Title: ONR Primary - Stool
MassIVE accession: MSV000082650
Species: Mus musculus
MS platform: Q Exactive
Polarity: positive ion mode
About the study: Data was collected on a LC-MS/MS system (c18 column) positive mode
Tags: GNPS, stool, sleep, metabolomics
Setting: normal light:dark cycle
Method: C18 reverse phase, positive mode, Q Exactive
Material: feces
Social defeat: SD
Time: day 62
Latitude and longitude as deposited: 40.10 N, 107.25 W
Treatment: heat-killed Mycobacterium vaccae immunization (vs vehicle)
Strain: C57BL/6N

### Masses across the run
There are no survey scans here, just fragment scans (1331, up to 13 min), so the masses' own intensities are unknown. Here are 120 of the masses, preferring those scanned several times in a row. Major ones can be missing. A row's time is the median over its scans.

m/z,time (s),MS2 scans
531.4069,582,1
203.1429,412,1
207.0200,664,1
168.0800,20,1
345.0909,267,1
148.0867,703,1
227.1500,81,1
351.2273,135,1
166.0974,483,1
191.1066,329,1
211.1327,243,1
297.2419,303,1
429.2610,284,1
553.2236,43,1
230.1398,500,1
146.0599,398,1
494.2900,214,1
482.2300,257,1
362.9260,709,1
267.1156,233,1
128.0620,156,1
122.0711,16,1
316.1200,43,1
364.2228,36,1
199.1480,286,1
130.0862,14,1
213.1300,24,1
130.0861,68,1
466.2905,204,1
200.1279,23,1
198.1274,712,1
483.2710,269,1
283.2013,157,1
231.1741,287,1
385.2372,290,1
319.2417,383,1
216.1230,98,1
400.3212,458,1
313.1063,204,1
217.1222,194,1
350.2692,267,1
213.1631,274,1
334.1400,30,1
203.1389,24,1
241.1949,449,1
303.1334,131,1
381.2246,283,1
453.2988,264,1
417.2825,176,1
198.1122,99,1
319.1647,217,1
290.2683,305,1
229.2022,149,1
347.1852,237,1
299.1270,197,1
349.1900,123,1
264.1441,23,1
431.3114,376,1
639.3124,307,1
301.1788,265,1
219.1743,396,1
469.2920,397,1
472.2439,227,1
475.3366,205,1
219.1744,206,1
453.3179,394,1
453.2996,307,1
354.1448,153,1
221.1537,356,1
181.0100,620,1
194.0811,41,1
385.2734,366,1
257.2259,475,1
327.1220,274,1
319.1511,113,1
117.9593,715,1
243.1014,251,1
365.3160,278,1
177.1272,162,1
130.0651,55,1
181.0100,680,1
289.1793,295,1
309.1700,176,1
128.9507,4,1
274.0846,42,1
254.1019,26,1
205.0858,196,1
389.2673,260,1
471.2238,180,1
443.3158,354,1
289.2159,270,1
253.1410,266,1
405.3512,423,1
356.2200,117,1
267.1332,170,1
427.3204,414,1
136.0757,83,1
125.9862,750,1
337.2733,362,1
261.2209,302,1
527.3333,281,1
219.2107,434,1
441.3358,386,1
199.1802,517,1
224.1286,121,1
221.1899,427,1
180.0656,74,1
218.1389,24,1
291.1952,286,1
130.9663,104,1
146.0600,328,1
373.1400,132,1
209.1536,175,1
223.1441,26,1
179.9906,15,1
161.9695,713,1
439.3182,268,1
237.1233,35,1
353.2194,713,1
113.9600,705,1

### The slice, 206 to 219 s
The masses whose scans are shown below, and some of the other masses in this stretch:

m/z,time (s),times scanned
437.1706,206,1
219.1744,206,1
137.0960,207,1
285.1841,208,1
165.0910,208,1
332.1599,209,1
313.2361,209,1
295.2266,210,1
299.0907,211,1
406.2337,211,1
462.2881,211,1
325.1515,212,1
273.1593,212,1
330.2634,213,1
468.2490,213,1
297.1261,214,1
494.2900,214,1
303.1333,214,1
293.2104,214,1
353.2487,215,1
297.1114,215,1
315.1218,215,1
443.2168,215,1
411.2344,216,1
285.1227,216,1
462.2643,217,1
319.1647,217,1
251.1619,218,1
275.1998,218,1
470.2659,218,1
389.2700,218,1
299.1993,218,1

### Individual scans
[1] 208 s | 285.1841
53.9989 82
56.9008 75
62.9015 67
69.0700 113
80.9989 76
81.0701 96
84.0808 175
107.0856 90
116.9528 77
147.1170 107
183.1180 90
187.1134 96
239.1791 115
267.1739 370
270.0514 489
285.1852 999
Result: Neutral losses: H2O to 267.1739, CH2O2 to 239.1791. By mass alone: 147.1170 C11H15+, 107.0856 C8H11+, 84.0808 C5H10N+, 81.0701 C6H9+, 69.0700 C5H9+. Often a marker: 84.0808 (lysine or pipecolate immonium); isomers are possible.

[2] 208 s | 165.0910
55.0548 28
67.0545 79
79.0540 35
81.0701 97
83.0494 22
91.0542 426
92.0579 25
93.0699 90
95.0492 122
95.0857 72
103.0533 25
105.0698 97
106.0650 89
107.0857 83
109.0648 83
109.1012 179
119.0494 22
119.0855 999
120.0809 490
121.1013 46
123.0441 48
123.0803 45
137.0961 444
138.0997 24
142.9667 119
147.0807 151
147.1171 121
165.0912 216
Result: Neutral losses: H2O to 147.0807, CO to 137.0961, CH2O2 to 119.0855. By mass alone: 137.0961 C9H13O+, 120.0809 C8H10N+, 119.0855 C9H11+, 109.1012 C8H13+, 109.0648 C7H9O+, 107.0857 C8H11+, 106.0650 C7H8N+, 105.0698 C8H9+, 95.0857 C7H11+, 95.0492 C6H7O+, 93.0699 C7H9+, 91.0542 C7H7+, 81.0701 C6H9+, 67.0545 C5H7+. Often a marker: 120.0809 (phenylalanine immonium), 91.0542 (benzyl or tropylium); isomers are possible.

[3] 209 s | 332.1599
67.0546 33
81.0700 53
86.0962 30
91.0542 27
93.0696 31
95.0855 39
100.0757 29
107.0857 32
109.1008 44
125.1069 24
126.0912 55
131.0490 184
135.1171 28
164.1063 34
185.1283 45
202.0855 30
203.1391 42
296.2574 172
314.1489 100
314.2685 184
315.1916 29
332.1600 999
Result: Ion formula probably C17H22N3O4+. The call may need more than this one scan.
Annotated peaks:
  332.1600 = C17H22N3O4+ precursor
  314.1489 = C17H20N3O3+ loss of H2O
  202.0855 = C12H12NO2+
  185.1283 = C9H17N2O2+
  164.1063 = C10H14NO+
  135.1171 = C10H15+
  131.0490 = C9H7O+
  126.0912 = C7H12NO+
  125.1069 = C7H13N2+
  109.1008 = C8H13+
  107.0857 = C8H11+
  100.0757 = C5H10NO+
  95.0855 = C7H11+
  93.0696 = C7H9+
  91.0542 = C7H7+
  86.0962 = C5H12N+
  81.0700 = C6H9+
  67.0546 = C5H7+

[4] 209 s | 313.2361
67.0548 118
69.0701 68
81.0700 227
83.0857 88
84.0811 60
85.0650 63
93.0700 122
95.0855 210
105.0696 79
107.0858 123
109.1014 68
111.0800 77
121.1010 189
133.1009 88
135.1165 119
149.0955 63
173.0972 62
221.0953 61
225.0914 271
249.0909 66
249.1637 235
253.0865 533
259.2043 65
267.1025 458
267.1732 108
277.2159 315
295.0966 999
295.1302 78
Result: The ion is C18H33O4+. Some main peaks are unassigned, so the spectrum may be mixed.

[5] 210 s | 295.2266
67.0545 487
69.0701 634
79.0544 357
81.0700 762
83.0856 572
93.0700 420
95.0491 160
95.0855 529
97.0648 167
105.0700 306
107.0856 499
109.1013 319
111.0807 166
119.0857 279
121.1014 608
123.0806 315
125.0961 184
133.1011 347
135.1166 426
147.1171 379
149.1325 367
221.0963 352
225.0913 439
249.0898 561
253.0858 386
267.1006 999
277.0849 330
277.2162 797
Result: Neutral losses: H2O to 277.2162. By mass alone: 149.1325 C11H17+, 147.1171 C11H15+, 135.1166 C10H15+, 133.1011 C10H13+, 125.0961 C8H13O+, 123.0806 C8H11O+, 121.1014 C9H13+, 119.0857 C9H11+, 111.0807 C7H11O+, 109.1013 C8H13+, 107.0856 C8H11+, 105.0700 C8H9+, 97.0648 C6H9O+, 95.0855 C7H11+, 95.0491 C6H7O+, 93.0700 C7H9+, 83.0856 C6H11+, 81.0700 C6H9+, 79.0544 C6H7+, 69.0701 C5H9+, 67.0545 C5H7+.

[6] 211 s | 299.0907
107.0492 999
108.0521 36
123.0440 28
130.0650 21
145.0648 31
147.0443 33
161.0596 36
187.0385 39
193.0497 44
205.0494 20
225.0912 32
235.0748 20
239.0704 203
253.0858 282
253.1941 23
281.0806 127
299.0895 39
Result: The ion is C17H15O5+.
Annotated peaks:
  299.0895 = C17H15O5+ precursor
  281.0806 = C17H13O4+ loss of H2O
  253.0858 = C16H13O3+ loss of CH2O2
  239.0704 = C15H11O3+ loss of C2H4O2
  193.0497 = C10H9O4+
  107.0492 = C7H7O+

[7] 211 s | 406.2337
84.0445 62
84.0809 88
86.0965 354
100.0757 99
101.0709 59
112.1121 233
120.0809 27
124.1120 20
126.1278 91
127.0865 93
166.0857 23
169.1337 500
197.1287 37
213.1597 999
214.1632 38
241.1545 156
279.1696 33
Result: Ion C21H32N3O5+, likely [M+H]+ of C21H31N3O5; structure open.
Annotated peaks:
  241.1545 = C12H21N2O3+
  213.1597 = C11H21N2O2+
  169.1337 = C9H17N2O+
  127.0865 = C6H11N2O+
  126.1278 = C8H16N+
  112.1121 = C7H14N+
  101.0709 = C4H9N2O+
  100.0757 = C5H10NO+
  86.0965 = C5H12N+
  84.0809 = C5H10N+
  84.0445 = C4H6NO+

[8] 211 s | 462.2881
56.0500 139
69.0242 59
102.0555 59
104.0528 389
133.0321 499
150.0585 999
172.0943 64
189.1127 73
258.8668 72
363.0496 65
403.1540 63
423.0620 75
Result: Ion formula probably C23H44NO6S+.
Annotated peaks:
  189.1127 = C9H17O4+
  150.0585 = C5H12NO2S+
  133.0321 = C5H9O2S+
  104.0528 = C4H10NS+
  102.0555 = C4H8NO2+
  56.0500 = C3H6N+

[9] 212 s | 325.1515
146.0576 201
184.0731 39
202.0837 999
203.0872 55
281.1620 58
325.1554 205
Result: Ion C17H22N2NaO3+, likely [M+Na]+ of C17H22N2O3; structure open.
Annotated peaks:
  325.1554 = C17H22N2NaO3+ precursor
  281.1620 = C16H22N2NaO+ loss of CO2
  202.0837 = C10H13NNaO2+
  146.0576 = C7H9NNaO+

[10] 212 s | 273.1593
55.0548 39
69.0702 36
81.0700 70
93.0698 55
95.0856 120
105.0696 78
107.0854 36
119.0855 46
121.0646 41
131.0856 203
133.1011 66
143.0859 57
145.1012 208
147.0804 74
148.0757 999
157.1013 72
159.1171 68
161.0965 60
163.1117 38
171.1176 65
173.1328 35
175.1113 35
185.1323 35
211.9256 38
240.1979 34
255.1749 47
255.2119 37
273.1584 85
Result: Ion formula probably C16H21N2O2+. A better scan would help confirm this.
Annotated peaks:
  273.1584 = C16H21N2O2+ precursor
  171.1176 = C13H15+
  161.0965 = C11H13O+
  159.1171 = C12H15+
  157.1013 = C12H13+
  148.0757 = C9H10NO+
  147.0804 = C10H11O+
  145.1012 = C11H13+
  143.0859 = C11H11+
  133.1011 = C10H13+
  131.0856 = C10H11+
  121.0646 = C8H9O+
  119.0855 = C9H11+
  105.0696 = C8H9+
  95.0856 = C7H11+
  93.0698 = C7H9+
  81.0700 = C6H9+

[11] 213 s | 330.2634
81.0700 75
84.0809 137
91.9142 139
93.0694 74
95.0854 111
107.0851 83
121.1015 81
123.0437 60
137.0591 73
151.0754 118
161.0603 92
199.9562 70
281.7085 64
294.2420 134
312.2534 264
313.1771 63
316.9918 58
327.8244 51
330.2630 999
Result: Ion C18H36NO4+, likely [M+H]+ of C18H35NO4; structure open.
Structure candidates for C18H35NO4 [M+H]+, most likely first:
  CC1NC(CCCCCCCCCC(O)CC(=O)O)CCC1O, p=0.15
  CC(O)C1CCC(CCCCCCCCCC(O)CC(=O)O)N1, p=0.05
  not listed, p=0.80
Annotated peaks:
  330.2630 = C18H36NO4+ precursor
  312.2534 = C18H34NO3+ loss of H2O
  294.2420 = C18H32NO2+ loss of 2 H2O
  151.0754 = C9H11O2+
  137.0591 = C8H9O2+
  123.0437 = C7H7O2+
  121.1015 = C9H13+
  107.0851 = C8H11+
  95.0854 = C7H11+
  93.0694 = C7H9+
  84.0809 = C5H10N+
  81.0700 = C6H9+

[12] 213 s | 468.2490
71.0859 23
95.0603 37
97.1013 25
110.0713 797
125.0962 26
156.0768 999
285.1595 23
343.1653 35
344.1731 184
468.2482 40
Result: Ion formula probably C26H34N3O5+. The call may need more than this one scan.
Annotated peaks:
  468.2482 = C26H34N3O5+ precursor
  344.1731 = C19H24N2O4+•
  156.0768 = C6H10N3O2+
  110.0713 = C5H8N3+

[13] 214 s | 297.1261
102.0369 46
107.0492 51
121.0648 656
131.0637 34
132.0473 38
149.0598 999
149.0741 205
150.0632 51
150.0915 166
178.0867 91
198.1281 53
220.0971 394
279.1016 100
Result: Ion formula probably C14H21N2O3S+.
Annotated peaks:
  220.0971 = C12H14NO3+ loss of C2H7NS
  198.1281 = C14H16N+
  178.0867 = C10H12NO2+
  150.0915 = C9H12NO+
  149.0741 = C5H13N2OS+
  149.0598 = C9H9O2+
  121.0648 = C8H9O+
  107.0492 = C7H7O+
  102.0369 = C4H8NS+

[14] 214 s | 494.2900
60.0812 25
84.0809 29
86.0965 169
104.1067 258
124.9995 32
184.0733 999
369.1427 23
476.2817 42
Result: Formula C30H39NO5 ([M+H]+), rings plus double bonds: 12. No structure assigned.
Annotated peaks:
  476.2817 = C30H38NO4+ loss of H2O
  104.1067 = C5H14NO+
  86.0965 = C5H12N+

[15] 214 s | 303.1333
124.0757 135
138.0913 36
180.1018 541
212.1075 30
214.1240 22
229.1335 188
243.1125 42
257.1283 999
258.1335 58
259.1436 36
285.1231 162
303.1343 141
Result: Ion C16H19N2O4+, likely [M+H]+ of C16H18N2O4; structure open.
Structure candidates for C16H18N2O4 [M+H]+, most likely first:
  C=CC1=C(C)C(=CC2=C(C)C(CCC(=O)O)C(=O)N2)NC1=O, p=0.17
  not listed, p=0.83
Annotated peaks:
  303.1343 = C16H19N2O4+ precursor
  285.1231 = C16H17N2O3+ loss of H2O
  257.1283 = C15H17N2O2+ loss of CH2O2
  243.1125 = C14H15N2O2+ loss of C2H4O2
  229.1335 = C14H17N2O+ loss of C2H2O3
  180.1018 = C10H14NO2+
  124.0757 = C7H10NO+

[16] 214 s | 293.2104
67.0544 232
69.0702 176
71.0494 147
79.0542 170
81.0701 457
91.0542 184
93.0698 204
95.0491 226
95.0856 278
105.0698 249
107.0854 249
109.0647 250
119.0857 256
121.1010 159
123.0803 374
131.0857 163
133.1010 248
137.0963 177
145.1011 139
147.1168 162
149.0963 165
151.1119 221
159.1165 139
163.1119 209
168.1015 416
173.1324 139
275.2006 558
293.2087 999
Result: Neutral losses: H2O to 275.2006. By mass alone: 173.1324 C13H17+, 163.1119 C11H15O+, 159.1165 C12H15+, 151.1119 C10H15O+, 149.0963 C10H13O+, 147.1168 C11H15+, 145.1011 C11H13+, 137.0963 C9H13O+, 133.1010 C10H13+, 131.0857 C10H11+, 123.0803 C8H11O+, 121.1010 C9H13+, 119.0857 C9H11+, 109.0647 C7H9O+, 107.0854 C8H11+, 105.0698 C8H9+, 95.0856 C7H11+, 95.0491 C6H7O+, 93.0698 C7H9+, 91.0542 C7H7+, 81.0701 C6H9+, 79.0542 C6H7+, 71.0494 C4H7O+, 69.0702 C5H9+, 67.0544 C5H7+. Often a marker: 91.0542 (benzyl or tropylium); isomers are possible.

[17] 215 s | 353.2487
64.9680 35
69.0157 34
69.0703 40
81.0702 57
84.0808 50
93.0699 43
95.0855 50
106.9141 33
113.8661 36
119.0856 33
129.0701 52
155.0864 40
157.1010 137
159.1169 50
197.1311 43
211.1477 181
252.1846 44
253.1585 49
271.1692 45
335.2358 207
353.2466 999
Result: By mass alone: 159.1169 C12H15+, 157.1010 C12H13+, 129.0701 C10H9+, 119.0856 C9H11+, 95.0855 C7H11+, 93.0699 C7H9+, 84.0808 C5H10N+, 81.0702 C6H9+, 69.0703 C5H9+. Often a marker: 84.0808 (lysine or pipecolate immonium); isomers are possible.

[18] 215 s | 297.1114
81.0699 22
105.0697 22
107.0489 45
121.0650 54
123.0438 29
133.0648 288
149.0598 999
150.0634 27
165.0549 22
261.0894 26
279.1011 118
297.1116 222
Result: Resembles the [M+H-H2O]+ spectrum of Enterolactone (O=C1OCC(Cc2cccc(O)c2)C1Cc1cccc(O)c1, m/z 281.1172); the precursor differs by +O. That gives C18H17O4+. Reads as an extra oxygen (hydroxylated or oxidized form). Treat the relationship as a lead only.
Annotated peaks:
  297.1116 = C18H17O4+ precursor
  279.1011 = C18H15O3+ loss of H2O
  165.0549 = C9H9O3+
  149.0598 = C9H9O2+
  133.0648 = C9H9O+
  123.0438 = C7H7O2+
  121.0650 = C8H9O+
  107.0489 = C7H7O+
  105.0697 = C8H9+
  81.0699 = C6H9+

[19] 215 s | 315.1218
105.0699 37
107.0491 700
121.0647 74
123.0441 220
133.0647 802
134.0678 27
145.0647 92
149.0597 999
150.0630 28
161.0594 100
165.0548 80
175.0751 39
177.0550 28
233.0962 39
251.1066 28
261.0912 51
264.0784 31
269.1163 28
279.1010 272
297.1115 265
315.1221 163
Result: Ion C18H19O5+, likely [M+H]+ of C18H18O5; structure open. Likely class: Furanoid lignans.
Structure candidates for C18H18O5 [M+H]+, most likely first:
  5-Hydroxyenterolactone, O=C1OCC(Cc2cccc(O)c2)C1Cc1cc(O)cc(O)c1, p=0.26
  4'-Hydroxyenterolactone, O=C1OCC(Cc2ccc(O)c(O)c2)C1Cc1cccc(O)c1, p=0.10
  4-Hydroxyenterolactone, O=C1OCC(Cc2cccc(O)c2)C1Cc1ccc(O)c(O)c1, p=0.08
  6'-Hydroxyenterolactone, O=C1OCC(Cc2cc(O)ccc2O)C1Cc1cccc(O)c1, p=0.04
  6-Hydroxyenterolactone, O=C1OCC(Cc2cccc(O)c2)C1Cc1cc(O)ccc1O, p=0.04
  not listed, p=0.48
Annotated peaks:
  315.1221 = C18H19O5+ precursor
  297.1115 = C18H17O4+ loss of H2O
  279.1010 = C18H15O3+ loss of 2 H2O
  261.0912 = C18H13O2+ loss of 3 H2O
  165.0548 = C9H9O3+
  161.0594 = C10H9O2+
  149.0597 = C9H9O2+
  145.0647 = C10H9O+
  133.0647 = C9H9O+
  123.0441 = C7H7O2+
  121.0647 = C8H9O+
  107.0491 = C7H7O+

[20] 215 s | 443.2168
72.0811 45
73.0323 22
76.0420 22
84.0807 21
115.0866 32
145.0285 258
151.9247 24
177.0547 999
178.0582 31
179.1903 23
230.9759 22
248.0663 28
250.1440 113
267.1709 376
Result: The ion is C24H31N2O6+. Likely class: Cinnamic acids and derivatives.
Annotated peaks:
  267.1709 = C14H23N2O3+
  250.1440 = C14H20NO3+
  177.0547 = C10H9O3+
  145.0285 = C9H5O2+
  72.0811 = C4H10N+

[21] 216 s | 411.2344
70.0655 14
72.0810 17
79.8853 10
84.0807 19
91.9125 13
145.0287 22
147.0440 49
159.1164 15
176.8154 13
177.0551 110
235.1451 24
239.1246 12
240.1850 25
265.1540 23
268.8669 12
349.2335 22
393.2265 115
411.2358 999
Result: By mass alone: 159.1164 C12H15+, 84.0807 C5H10N+, 72.0810 C4H10N+, 70.0655 C4H8N+. Often a marker: 84.0807 (lysine or pipecolate immonium); isomers are possible.

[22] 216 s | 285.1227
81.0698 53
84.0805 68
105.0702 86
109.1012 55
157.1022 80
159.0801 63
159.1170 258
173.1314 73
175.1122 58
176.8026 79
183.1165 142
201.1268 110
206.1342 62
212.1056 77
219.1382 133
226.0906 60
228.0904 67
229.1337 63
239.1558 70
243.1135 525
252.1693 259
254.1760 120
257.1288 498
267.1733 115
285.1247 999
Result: Ion formula probably C16H17N2O3+. A better scan would help confirm this.
Annotated peaks:
  285.1247 = C16H17N2O3+ precursor
  257.1288 = C15H17N2O2+ loss of CO
  243.1135 = C14H15N2O2+ loss of C2H2O
  229.1337 = C14H17N2O+ loss of C2O2
  201.1268 = C14H17O+ loss of C2N2O2
  183.1165 = C14H15+
  175.1122 = C12H15O+
  159.1170 = C12H15+
  159.0801 = C11H11O+
  109.1012 = C8H13+
  105.0702 = C8H9+
  84.0805 = C5H10N+
  81.0698 = C6H9+

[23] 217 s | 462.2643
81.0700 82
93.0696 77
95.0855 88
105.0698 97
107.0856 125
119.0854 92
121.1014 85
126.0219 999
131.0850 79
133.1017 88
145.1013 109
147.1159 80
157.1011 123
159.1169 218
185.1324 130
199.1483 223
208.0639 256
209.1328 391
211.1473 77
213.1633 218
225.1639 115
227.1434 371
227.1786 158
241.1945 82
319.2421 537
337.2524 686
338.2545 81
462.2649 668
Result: Ion formula probably C26H40NO4S+.
Annotated peaks:
  462.2649 = C26H40NO4S+ precursor
  337.2524 = C24H33O+
  319.2421 = C24H31+
  241.1945 = C18H25+
  227.1786 = C17H23+
  227.1434 = C16H19O+
  225.1639 = C17H21+
  213.1633 = C16H21+
  211.1473 = C16H19+
  209.1328 = C16H17+
  208.0639 = C7H14NO4S+
  199.1483 = C15H19+
  185.1324 = C14H17+
  159.1169 = C12H15+
  157.1011 = C12H13+
  147.1159 = C11H15+
  145.1013 = C11H13+
  133.1017 = C10H13+
  131.0850 = C10H11+
  126.0219 = C2H8NO3S+
  121.1014 = C9H13+
  119.0854 = C9H11+
  107.0856 = C8H11+
  105.0698 = C8H9+
  95.0855 = C7H11+
  93.0696 = C7H9+
  81.0700 = C6H9+

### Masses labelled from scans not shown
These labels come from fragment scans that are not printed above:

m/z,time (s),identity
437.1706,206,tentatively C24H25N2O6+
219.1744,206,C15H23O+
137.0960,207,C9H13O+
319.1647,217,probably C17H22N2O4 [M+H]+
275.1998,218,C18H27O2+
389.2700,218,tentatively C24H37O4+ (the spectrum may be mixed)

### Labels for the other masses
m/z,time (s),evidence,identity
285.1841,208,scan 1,unlabelled
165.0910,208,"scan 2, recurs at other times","unlabelled (perhaps background, or a peak's tail)"
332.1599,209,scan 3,tentatively C17H22N3O4+
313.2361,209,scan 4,probably C18H33O4+ (the spectrum may be mixed)
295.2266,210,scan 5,unlabelled
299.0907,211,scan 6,C17H15O5+
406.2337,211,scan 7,probably C21H31N3O5 [M+H]+
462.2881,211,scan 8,tentatively C23H44NO6S+
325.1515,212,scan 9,probably C17H22N2O3 [M+Na]+
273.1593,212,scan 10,tentatively C16H21N2O2+
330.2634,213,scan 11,probably C18H35NO4 [M+H]+
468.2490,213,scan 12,tentatively C26H34N3O5+
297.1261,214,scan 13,tentatively C14H21N2O3S+
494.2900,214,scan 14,probably C30H39NO5 [M+H]+
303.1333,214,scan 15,probably C16H18N2O4 [M+H]+
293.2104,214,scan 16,unlabelled
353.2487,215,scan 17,unlabelled
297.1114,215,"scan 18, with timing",probably [M+H-H2O]+ of the molecule that gives 315.1218 (C18H18O5)
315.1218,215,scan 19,probably C18H18O5 [M+H]+
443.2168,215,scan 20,C24H31N2O6+
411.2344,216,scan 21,unlabelled
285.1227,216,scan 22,tentatively C16H17N2O3+
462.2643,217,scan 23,tentatively C26H40NO4S+
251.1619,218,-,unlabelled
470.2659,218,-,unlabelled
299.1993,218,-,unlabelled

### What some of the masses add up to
- At 215 s, 2 masses probably come from one molecule, C18H18O5: 315.1218 [M+H]+ and 297.1114 [M+H-H2O]+.